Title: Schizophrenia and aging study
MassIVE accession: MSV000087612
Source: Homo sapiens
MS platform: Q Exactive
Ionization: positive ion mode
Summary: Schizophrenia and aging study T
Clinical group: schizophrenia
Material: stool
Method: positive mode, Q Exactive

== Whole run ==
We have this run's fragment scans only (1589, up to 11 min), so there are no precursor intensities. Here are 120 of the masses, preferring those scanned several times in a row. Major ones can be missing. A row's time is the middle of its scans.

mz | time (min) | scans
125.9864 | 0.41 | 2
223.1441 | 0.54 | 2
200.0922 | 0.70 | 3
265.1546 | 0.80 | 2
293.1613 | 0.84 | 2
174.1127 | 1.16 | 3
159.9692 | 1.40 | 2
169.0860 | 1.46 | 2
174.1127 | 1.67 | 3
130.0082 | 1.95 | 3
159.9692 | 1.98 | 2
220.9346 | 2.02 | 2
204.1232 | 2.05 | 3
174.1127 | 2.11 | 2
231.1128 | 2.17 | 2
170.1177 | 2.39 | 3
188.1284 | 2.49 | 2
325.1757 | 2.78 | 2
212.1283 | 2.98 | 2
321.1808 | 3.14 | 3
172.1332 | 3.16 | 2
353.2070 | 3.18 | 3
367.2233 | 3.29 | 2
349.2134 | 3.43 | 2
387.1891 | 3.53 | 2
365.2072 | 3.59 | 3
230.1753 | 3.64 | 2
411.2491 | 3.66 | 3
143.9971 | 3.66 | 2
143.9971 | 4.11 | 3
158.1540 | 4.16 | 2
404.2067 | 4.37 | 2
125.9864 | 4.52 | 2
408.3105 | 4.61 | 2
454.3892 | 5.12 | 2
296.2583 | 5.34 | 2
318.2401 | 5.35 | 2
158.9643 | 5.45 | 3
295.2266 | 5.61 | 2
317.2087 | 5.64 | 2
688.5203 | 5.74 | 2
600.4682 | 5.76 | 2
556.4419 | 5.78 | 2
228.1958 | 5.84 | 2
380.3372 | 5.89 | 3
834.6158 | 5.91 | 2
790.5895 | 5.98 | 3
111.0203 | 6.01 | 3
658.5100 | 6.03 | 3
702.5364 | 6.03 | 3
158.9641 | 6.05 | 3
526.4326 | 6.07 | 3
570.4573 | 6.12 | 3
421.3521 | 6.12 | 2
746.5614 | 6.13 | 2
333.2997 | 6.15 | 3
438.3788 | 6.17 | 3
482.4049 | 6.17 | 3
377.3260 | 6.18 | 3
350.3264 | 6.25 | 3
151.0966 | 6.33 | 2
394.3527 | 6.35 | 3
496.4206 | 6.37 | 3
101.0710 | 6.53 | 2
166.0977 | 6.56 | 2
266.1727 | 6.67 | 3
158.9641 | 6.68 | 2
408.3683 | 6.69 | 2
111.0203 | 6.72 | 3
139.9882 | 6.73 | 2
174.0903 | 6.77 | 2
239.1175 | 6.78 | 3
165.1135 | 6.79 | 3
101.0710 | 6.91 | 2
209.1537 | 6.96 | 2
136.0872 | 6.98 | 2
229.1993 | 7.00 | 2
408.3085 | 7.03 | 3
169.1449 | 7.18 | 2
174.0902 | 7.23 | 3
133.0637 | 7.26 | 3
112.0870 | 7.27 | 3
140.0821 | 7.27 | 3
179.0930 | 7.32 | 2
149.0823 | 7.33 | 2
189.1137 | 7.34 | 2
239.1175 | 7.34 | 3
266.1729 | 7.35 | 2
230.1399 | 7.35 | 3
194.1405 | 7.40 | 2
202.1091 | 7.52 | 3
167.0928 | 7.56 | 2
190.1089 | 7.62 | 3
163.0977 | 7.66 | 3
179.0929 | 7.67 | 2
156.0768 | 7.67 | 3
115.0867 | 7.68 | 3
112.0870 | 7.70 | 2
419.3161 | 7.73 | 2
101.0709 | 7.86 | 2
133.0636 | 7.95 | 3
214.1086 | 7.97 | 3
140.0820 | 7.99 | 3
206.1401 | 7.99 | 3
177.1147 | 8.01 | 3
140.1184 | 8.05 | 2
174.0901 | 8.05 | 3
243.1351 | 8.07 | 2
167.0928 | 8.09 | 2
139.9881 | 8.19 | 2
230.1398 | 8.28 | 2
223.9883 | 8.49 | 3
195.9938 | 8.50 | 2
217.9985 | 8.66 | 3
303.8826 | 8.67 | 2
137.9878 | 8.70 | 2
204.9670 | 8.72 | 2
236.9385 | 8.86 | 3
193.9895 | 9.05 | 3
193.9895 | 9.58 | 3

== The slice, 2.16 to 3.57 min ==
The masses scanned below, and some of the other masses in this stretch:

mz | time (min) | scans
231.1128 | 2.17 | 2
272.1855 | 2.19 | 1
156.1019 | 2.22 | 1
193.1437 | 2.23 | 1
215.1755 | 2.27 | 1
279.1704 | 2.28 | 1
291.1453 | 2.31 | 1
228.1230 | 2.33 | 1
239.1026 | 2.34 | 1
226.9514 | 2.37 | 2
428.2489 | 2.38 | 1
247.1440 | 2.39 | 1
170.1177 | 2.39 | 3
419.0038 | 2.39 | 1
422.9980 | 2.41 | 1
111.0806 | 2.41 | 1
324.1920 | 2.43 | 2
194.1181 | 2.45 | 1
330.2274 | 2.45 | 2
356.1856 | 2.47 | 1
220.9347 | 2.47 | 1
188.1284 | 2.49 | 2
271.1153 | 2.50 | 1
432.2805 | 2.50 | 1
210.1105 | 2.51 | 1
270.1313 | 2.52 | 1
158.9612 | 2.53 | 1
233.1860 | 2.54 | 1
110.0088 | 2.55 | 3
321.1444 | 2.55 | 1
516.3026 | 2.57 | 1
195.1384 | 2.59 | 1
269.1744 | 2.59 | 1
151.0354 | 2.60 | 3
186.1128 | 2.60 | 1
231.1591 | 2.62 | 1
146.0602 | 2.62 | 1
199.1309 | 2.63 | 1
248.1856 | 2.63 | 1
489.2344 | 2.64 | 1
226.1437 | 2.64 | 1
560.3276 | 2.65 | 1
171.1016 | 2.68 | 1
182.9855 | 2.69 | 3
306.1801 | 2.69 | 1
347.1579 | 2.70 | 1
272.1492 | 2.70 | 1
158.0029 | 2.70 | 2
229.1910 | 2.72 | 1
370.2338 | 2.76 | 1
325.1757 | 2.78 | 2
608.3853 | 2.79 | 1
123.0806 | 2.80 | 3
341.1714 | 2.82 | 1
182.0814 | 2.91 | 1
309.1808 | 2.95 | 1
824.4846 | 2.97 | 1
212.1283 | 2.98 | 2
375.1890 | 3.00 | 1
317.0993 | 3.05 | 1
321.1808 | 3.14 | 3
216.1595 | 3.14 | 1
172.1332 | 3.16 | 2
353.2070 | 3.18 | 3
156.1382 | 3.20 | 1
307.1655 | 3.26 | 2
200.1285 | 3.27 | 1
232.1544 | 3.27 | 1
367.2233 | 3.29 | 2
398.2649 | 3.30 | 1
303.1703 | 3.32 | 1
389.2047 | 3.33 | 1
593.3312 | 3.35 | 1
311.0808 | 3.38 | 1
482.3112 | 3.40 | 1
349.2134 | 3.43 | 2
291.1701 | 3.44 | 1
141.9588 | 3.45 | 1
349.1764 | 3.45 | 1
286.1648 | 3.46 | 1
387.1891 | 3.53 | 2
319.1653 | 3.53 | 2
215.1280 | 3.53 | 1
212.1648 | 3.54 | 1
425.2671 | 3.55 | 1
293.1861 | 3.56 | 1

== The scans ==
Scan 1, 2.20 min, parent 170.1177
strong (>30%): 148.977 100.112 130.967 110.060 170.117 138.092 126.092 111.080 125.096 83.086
Likely formula C9H15NO2 ([M+H]+, ion C9H16NO2+). Estimated probability 0.72.
Annotated peaks: 170.117: C9H16NO2+ precursor | 138.092: C8H12NO+ loss of CH4O | 126.092: C7H12NO+ loss of C2H4O | 125.096: C8H13O+ loss of CH3NO | 111.080: C7H11O+ loss of C2H5NO | 110.060: C6H8NO+ loss of C3H8O | 100.112: C6H14N+ loss of C3H2O2 | 83.086: C6H11+ loss of C3H5NO2

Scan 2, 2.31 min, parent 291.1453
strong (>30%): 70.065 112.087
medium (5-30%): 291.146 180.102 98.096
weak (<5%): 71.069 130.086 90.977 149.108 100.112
Best formula C14H18N4O3 as [M+H]+; not identified further.
Annotated peaks: 291.146: C14H19N4O3+ precursor | 180.102: C10H14NO2+ loss of C4H5N3O | 112.087: C5H10N3+ loss of C9H9NO3 | 98.096: C6H12N+ loss of C8H7N3O3 | 70.065: C4H8N+

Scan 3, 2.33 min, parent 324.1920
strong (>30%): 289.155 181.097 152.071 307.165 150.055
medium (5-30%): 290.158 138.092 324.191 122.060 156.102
The ion is C16H26N3O4+. This scan alone may not settle the call. Estimated probability 0.94.
Annotated peaks: 324.191: C16H26N3O4+ precursor | 307.165: C16H23N2O4+ loss of NH3 | 289.155: C16H21N2O3+ loss of H2O + NH3 | 181.097: C9H13N2O2+ loss of C7H13NO2 | 156.102: C8H14NO2+ loss of C8H12N2O2 | 152.071: C8H10NO2+ loss of C8H16N2O2 | 150.055: C8H8NO2+ loss of C8H18N2O2 | 138.092: C8H12NO+ loss of C8H14N2O3 | 122.060: C7H8NO+

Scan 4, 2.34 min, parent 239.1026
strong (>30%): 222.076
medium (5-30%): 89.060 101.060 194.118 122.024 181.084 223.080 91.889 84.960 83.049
The ion is C11H15N2O4+. Estimated probability 0.97.
Annotated peaks: 222.076: C11H12NO4+ loss of NH3 | 122.024: C6H4NO2+ loss of C5H11NO2 | 101.060: C5H9O2+ loss of C6H6N2O2 | 89.060: C4H9O2+ loss of C7H6N2O2 | 83.049: C5H7O+ loss of C6H8N2O3

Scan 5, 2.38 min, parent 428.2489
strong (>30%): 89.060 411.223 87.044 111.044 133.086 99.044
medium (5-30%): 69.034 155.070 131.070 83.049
Likely formula C18H34O10 ([M+NH4]+, ion C18H38NO10+). Estimated probability 0.97.
Annotated peaks: 411.223: C18H35O10+ loss of NH3 | 155.070: C8H11O3+ | 133.086: C6H13O3+ | 131.070: C6H11O3+ | 111.044: C6H7O2+ | 99.044: C5H7O2+ | 89.060: C4H9O2+ | 87.044: C4H7O2+ | 83.049: C5H7O+ | 69.034: C4H5O+

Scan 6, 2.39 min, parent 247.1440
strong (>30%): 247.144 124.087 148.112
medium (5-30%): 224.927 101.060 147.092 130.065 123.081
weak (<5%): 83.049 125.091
By mass alone: 148.112 C10H14N+, 147.092 C9H11N2+, 130.065 C9H8N+, 124.087 C6H10N3+, 123.081 C8H11O+, 101.060 C5H9O2+, 83.049 C5H7O+. No confident formula. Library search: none.

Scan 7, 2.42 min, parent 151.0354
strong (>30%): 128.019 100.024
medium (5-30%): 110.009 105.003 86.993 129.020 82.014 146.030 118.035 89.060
Probably not a sample metabolite as such: magnesium adduct ion, MgC5H7N2O2+. Estimated probability 0.79.

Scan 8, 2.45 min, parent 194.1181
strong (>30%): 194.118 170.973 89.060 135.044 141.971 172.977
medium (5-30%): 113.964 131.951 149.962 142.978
Best ion formula, uncertain: C11H16NO2+. This scan alone may not settle the call. Much of the strong signal is not assigned to this ion.

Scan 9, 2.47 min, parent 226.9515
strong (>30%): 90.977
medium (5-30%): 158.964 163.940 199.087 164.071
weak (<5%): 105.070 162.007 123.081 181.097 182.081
Likely salt cluster ion. This scan alone may not settle the call. Estimated probability 0.78.

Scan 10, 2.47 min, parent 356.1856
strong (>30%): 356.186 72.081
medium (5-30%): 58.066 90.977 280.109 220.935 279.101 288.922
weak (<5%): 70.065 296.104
The ion is C21H26NO4+. Estimated probability 0.97.
Annotated peaks: 356.186: C21H26NO4+ precursor | 280.109: C18H16O3+• | 279.101: C18H15O3+ | 72.081: C4H10N+ | 70.065: C4H8N+ | 58.066: C3H8N+

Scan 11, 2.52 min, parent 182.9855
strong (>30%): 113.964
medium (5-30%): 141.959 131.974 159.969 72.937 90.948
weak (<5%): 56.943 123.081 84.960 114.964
Likely inorganic or metal-containing ion. Estimated probability 0.80.

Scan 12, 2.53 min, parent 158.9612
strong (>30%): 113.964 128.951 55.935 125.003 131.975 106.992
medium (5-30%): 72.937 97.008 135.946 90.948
Likely inorganic or metal-containing ion. Estimated probability 0.80.

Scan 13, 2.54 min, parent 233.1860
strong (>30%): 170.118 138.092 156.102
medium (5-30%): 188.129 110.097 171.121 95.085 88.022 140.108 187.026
Likely formula C11H21NO3 ([M+NH4]+, ion C11H25N2O3+). Estimated probability 0.79.
Annotated peaks: 188.129: C9H18NO3+ loss of C2H7N | 170.118: C9H16NO2+ | 156.102: C8H14NO2+ | 140.108: C8H14NO+ | 138.092: C8H12NO+ | 110.097: C7H12N+ | 95.085: C7H11+

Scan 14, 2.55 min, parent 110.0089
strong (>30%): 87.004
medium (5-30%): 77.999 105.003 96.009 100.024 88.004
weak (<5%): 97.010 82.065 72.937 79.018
Probably not a sample metabolite as such: magnesium adduct ion, MgC3H4NO2+. Estimated probability 0.94.

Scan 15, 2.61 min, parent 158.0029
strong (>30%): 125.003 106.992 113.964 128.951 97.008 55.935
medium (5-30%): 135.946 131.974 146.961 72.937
No confident formula. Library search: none.

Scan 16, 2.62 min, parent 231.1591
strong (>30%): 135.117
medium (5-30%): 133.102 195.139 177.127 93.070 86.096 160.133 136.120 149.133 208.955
Likely formula C12H22O4 ([M+H]+, ion C12H23O4+). Estimated probability 0.89.
Annotated peaks: 195.139: C12H19O2+ loss of 2 H2O | 177.127: C12H17O+ loss of 3 H2O | 149.133: C11H17+ | 135.117: C10H15+ | 133.102: C10H13+ | 93.070: C7H9+

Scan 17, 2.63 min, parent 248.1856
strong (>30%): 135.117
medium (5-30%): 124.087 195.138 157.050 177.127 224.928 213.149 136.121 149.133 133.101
Appears at about the same time as scan 16, and the two masses fit one molecule, C12H22O4, as [M+H]+ there and [M+NH4]+ here. So this ion is probably C12H26NO4+.
Annotated peaks: 213.149: C12H21O3+ loss of H2O + NH3 | 195.138: C12H19O2+ loss of 2 H2O + NH3 | 177.127: C12H17O+ | 149.133: C11H17+ | 135.117: C10H15+ | 133.101: C10H13+

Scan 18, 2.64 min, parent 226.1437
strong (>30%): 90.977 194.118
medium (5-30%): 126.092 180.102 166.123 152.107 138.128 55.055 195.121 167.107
Likely formula C12H19NO3 ([M+H]+, ion C12H20NO3+). Estimated probability 0.88.
Annotated peaks: 194.118: C11H16NO2+ loss of CH4O | 180.102: C10H14NO2+ loss of C2H6O | 167.107: C10H15O2+ loss of C2H5NO | 166.123: C10H16NO+ loss of C2H4O2 | 152.107: C9H14NO+ loss of C3H6O2 | 138.128: C9H16N+ loss of C3H4O3 | 126.092: C7H12NO+ loss of C5H8O2 | 55.055: C4H7+ loss of C8H13NO3

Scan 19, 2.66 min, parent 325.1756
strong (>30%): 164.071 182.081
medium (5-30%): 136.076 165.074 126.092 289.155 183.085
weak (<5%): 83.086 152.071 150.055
Likely formula C16H24N2O5 ([M+H]+, ion C16H25N2O5+). This scan alone may not settle the call. Estimated probability 0.70.
Annotated peaks: 289.155: C16H21N2O3+ loss of 2 H2O | 182.081: C9H12NO3+ loss of C7H13NO2 | 164.071: C9H10NO2+ loss of C7H15NO3 | 136.076: C8H10NO+ loss of C8H15NO4 | 126.092: C7H12NO+ loss of C9H13NO4 | 83.086: C6H11+

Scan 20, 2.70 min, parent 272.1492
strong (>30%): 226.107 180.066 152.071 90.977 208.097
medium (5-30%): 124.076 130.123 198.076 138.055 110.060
Likely formula C13H21NO5 ([M+H]+, ion C13H22NO5+). Estimated probability 0.91.
Annotated peaks: 226.107: C11H16NO4+ loss of C2H6O | 208.097: C11H14NO3+ | 198.076: C9H12NO4+ loss of C4H10O | 152.071: C8H10NO2+ loss of C5H12O3 | 138.055: C7H8NO2+ loss of C6H14O3 | 130.123: C7H16NO+ loss of C6H6O4 | 124.076: C7H10NO+ loss of C6H12O4 | 110.060: C6H8NO+ loss of C7H14O4

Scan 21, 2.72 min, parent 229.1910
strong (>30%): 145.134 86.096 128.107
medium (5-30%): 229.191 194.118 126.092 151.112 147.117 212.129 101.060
Likely formula C12H24N2O2 ([M+H]+, ion C12H25N2O2+). Estimated probability 0.97.
Annotated peaks: 229.191: C12H25N2O2+ precursor | 151.112: C10H15O+ | 147.117: C11H15+ | 145.134: C7H17N2O+ loss of C5H8O | 128.107: C7H14NO+ loss of C5H11NO | 126.092: C7H12NO+ loss of C5H13NO | 101.060: C5H9O2+ loss of C7H16N2 | 86.096: C5H12N+ loss of C7H13NO2
Candidates for C12H24N2O2 [M+H]+, with the chance of each: 7% CCCCC(=O)NCCCCCNC(C)=O (in silico) | 5% CC(=O)NCCCCCNC(=O)CC(C)C (in silico) | 88% something else

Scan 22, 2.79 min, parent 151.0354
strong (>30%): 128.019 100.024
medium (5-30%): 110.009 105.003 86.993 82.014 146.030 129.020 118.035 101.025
Probably not a sample metabolite as such: magnesium adduct ion, MgC5H7N2O2+. Estimated probability 0.79.

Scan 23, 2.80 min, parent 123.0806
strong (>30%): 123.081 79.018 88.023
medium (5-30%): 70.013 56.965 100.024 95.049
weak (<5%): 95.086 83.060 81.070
Likely formula C8H10O ([M+H]+, ion C8H11O+).

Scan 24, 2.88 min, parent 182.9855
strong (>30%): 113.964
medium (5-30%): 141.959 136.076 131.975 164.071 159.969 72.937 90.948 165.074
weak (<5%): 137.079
Likely inorganic or metal-containing ion. Estimated probability 0.80.

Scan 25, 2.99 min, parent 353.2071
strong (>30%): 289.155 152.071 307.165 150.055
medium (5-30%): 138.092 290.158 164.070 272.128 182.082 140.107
Best ion formula, uncertain: C18H29N2O5+. Estimated probability 0.56.
Annotated peaks: 307.165: C16H23N2O4+ loss of C2H6O | 289.155: C16H21N2O3+ | 272.128: C16H18NO3+ | 182.082: C9H12NO3+ loss of C9H17NO2 | 164.070: C9H10NO2+ loss of C9H19NO3 | 152.071: C8H10NO2+ | 150.055: C8H8NO2+ | 140.107: C8H14NO+ | 138.092: C8H12NO+

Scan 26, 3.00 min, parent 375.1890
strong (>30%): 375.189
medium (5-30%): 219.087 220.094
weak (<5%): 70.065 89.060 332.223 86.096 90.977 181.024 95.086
Best ion formula, uncertain: C18H28N2NaO5+. Another ion of the same compound would help confirm this. Estimated probability 0.73.
Annotated peaks: 375.189: C18H28N2NaO5+ precursor | 220.094: C10H15NNaO3+ loss of C8H13NO2 | 219.087: C10H14NNaO3+• | 181.024: C7H5N2O4+ loss of C11H23NaO | 95.086: C7H11+ | 86.096: C5H12N+ | 70.065: C4H8N+

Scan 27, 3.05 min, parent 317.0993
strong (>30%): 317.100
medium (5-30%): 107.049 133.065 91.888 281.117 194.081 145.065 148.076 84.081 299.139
By mass alone: 107.049 C7H7O+, 84.081 C5H10N+. Commonly read as 84.081 (lysine or pipecolate immonium), though other structures fit. No confident formula. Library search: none.

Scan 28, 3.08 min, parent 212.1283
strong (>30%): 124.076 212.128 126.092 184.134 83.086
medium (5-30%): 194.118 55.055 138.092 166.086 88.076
The ion is C11H18NO3+. This scan alone may not settle the call. Estimated probability 0.93.
Annotated peaks: 212.128: C11H18NO3+ precursor | 194.118: C11H16NO2+ loss of H2O | 184.134: C10H18NO2+ loss of CO | 166.086: C9H12NO2+ loss of C2H6O | 138.092: C8H12NO+ loss of C3H6O2 | 126.092: C7H12NO+ loss of C4H6O2 | 124.076: C7H10NO+ loss of C4H8O2 | 88.076: C4H10NO+ loss of C7H8O2 | 83.086: C6H11+ loss of C5H7NO3 | 55.055: C4H7+ loss of C7H11NO3

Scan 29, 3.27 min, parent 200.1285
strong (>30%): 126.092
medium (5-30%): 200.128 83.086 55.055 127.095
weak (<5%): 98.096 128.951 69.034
Likely formula C10H17NO3 ([M+H]+, ion C10H18NO3+). Estimated probability 0.96.
Annotated peaks: 200.128: C10H18NO3+ precursor | 126.092: C7H12NO+ loss of C3H6O2 | 83.086: C6H11+ loss of C4H7NO3 | 55.055: C4H7+ loss of C6H11NO3

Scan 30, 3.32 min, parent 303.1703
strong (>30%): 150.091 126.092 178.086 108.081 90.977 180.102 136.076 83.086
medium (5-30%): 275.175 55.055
The ion is C17H23N2O3+. Possibly formed in the source. Estimated probability 0.99.
Annotated peaks: 275.175: C16H23N2O2+ loss of CO | 180.102: C10H14NO2+ loss of C7H9NO | 178.086: C10H12NO2+ loss of C7H11NO | 150.091: C9H12NO+ loss of C8H11NO2 | 136.076: C8H10NO+ loss of C9H13NO2 | 126.092: C7H12NO+ loss of C10H11NO2 | 108.081: C7H10N+ loss of C10H13NO3 | 83.086: C6H11+ | 55.055: C4H7+

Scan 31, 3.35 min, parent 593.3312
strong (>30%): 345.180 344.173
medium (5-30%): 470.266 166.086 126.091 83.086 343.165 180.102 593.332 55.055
Likely formula C33H44N4O6 ([M+H]+, ion C33H45N4O6+). Estimated probability 0.95.
Annotated peaks: 593.332: C33H45N4O6+ precursor | 470.266: C26H36N3O5+ loss of C7H9NO | 345.180: C19H25N2O4+ | 344.173: C19H24N2O4+• | 343.165: C19H23N2O4+ | 180.102: C10H14NO2+ | 166.086: C9H12NO2+ | 126.091: C7H12NO+ | 83.086: C6H11+ | 55.055: C4H7+
Candidates for C33H44N4O6 [M+H]+, with the chance of each: 47% Urobilinogen, CCC1=C(C)C(Cc2[nH]c(Cc3[nH]c(CC4NC(=O)C(C)=C4CC)c(C)c3CCC(=O)O)c(CCC(=O)O)c2C)NC1=O | 53% something else

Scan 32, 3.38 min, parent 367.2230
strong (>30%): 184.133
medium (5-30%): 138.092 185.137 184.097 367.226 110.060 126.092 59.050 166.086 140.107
Formula only (level 4): ion C19H31N2O5+; adduct uncertain.
Annotated peaks: 367.226: C19H31N2O5+ precursor | 184.133: C10H18NO2+ loss of C9H13NO3 | 184.097: C9H14NO3+ loss of C10H17NO2 | 166.086: C9H12NO2+ | 140.107: C8H14NO+ | 138.092: C8H12NO+ | 126.092: C7H12NO+ | 110.060: C6H8NO+ | 59.050: C3H7O+

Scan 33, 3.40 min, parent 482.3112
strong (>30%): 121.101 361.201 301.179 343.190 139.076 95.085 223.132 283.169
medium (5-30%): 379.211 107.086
Likely formula C26H40O7 ([M+NH4]+, ion C26H44NO7+). Estimated probability 0.96.
Annotated peaks: 379.211: C21H31O6+ loss of C5H13NO | 223.132: C13H19O3+ | 139.076: C8H11O2+ | 121.101: C9H13+ | 107.086: C8H11+ | 95.085: C7H11+

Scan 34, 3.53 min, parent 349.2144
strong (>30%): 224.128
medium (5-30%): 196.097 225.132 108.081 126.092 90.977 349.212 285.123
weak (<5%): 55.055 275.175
By mass alone: 126.092 C7H12NO+, 108.081 C7H10N+. No confident formula. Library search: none.

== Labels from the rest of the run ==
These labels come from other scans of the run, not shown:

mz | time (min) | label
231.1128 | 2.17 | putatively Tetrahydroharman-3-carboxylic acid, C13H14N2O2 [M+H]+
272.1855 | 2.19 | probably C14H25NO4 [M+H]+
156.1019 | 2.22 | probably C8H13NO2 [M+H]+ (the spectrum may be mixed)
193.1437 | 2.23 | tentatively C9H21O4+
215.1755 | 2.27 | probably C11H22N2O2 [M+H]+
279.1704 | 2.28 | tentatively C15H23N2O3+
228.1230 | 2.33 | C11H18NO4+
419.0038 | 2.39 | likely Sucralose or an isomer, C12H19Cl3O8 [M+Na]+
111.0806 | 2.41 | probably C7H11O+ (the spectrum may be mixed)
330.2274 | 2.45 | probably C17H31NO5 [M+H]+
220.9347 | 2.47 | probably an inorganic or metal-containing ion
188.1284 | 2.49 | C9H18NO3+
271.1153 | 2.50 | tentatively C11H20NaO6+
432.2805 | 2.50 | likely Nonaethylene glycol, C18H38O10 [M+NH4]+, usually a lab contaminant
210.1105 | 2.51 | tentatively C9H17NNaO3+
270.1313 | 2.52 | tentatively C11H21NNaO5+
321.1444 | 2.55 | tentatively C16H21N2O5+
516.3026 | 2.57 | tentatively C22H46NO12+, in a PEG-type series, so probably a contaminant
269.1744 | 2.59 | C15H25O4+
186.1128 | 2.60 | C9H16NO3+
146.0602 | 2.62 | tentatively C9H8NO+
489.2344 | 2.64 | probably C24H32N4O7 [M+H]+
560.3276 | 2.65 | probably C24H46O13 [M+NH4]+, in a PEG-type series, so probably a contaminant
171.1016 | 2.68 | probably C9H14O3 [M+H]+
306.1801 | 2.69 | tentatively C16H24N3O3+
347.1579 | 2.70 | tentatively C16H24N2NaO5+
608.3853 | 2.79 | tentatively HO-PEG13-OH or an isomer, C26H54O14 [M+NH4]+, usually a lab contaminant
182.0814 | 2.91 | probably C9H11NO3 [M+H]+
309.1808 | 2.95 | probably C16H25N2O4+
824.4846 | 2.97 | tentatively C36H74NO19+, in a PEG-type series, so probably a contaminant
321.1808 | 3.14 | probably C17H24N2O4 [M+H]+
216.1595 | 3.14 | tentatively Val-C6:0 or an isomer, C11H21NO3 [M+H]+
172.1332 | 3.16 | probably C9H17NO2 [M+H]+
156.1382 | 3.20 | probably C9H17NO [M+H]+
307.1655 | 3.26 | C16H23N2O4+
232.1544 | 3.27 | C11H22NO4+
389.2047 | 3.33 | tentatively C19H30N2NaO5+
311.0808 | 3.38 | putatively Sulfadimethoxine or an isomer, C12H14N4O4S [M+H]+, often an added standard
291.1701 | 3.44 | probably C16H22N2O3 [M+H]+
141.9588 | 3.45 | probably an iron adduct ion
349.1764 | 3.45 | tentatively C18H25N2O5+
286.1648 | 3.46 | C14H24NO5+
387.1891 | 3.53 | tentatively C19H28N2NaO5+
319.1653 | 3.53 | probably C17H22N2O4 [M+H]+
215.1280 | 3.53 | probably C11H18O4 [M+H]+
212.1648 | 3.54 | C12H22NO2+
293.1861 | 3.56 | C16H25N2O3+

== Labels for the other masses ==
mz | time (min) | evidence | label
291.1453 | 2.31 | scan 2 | probably C14H18N4O3 [M+H]+
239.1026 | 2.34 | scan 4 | C11H15N2O4+
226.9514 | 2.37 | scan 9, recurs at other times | probably a salt cluster ion (perhaps background, or a peak's tail)
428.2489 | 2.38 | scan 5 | probably C18H34O10 [M+NH4]+, in a PEG-type series, so probably a contaminant
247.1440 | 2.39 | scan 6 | unknown
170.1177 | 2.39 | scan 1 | probably C9H15NO2 [M+H]+
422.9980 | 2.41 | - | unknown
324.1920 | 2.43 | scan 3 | probably C16H26N3O4+
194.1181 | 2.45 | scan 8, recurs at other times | tentatively C11H16NO2+ (the spectrum may be mixed) (perhaps background, or a peak's tail)
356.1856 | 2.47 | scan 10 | C21H26NO4+
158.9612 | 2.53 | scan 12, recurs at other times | probably an inorganic or metal-containing ion (perhaps background, or a peak's tail)
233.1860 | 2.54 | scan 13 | probably C11H21NO3 [M+NH4]+
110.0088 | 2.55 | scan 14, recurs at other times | probably a magnesium adduct ion (perhaps background, or a peak's tail)
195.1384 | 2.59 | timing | probably [M+H-2H2O]+ of the molecule that gives 231.1591 (C12H22O4)
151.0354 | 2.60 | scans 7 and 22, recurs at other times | probably a magnesium adduct ion (perhaps background, or a peak's tail)
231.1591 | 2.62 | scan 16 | probably C12H22O4 [M+H]+
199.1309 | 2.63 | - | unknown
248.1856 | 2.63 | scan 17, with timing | probably [M+NH4]+ of the molecule that gives 231.1591 (C12H22O4)
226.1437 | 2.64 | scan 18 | probably C12H19NO3 [M+H]+
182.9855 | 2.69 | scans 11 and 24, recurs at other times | probably an inorganic or metal-containing ion (perhaps background, or a peak's tail)
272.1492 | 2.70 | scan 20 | probably C13H21NO5 [M+H]+
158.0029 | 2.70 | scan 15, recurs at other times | unknown (perhaps background, or a peak's tail)
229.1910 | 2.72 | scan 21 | probably C12H24N2O2 [M+H]+
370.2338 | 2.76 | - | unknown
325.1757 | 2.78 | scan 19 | probably C16H24N2O5 [M+H]+
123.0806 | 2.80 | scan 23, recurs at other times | probably C8H10O [M+H]+ (perhaps background, or a peak's tail)
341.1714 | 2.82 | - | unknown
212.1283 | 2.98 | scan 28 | probably C11H18NO3+
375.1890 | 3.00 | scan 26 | tentatively C18H28N2NaO5+
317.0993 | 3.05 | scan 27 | unknown
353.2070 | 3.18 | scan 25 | tentatively C18H29N2O5+
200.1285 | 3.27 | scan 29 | probably C10H17NO3 [M+H]+
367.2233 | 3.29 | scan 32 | C19H31N2O5+
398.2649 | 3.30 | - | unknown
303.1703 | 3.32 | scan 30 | C17H23N2O3+
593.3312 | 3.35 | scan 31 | probably C33H44N4O6 [M+H]+
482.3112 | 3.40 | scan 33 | probably C26H40O7 [M+NH4]+
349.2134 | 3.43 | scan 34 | unknown
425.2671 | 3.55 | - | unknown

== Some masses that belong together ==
- At 2.62 min, 3 masses probably come from one molecule, C12H22O4: 231.1591 [M+H]+, 248.1856 [M+NH4]+ and 195.1384 [M+H-2H2O]+.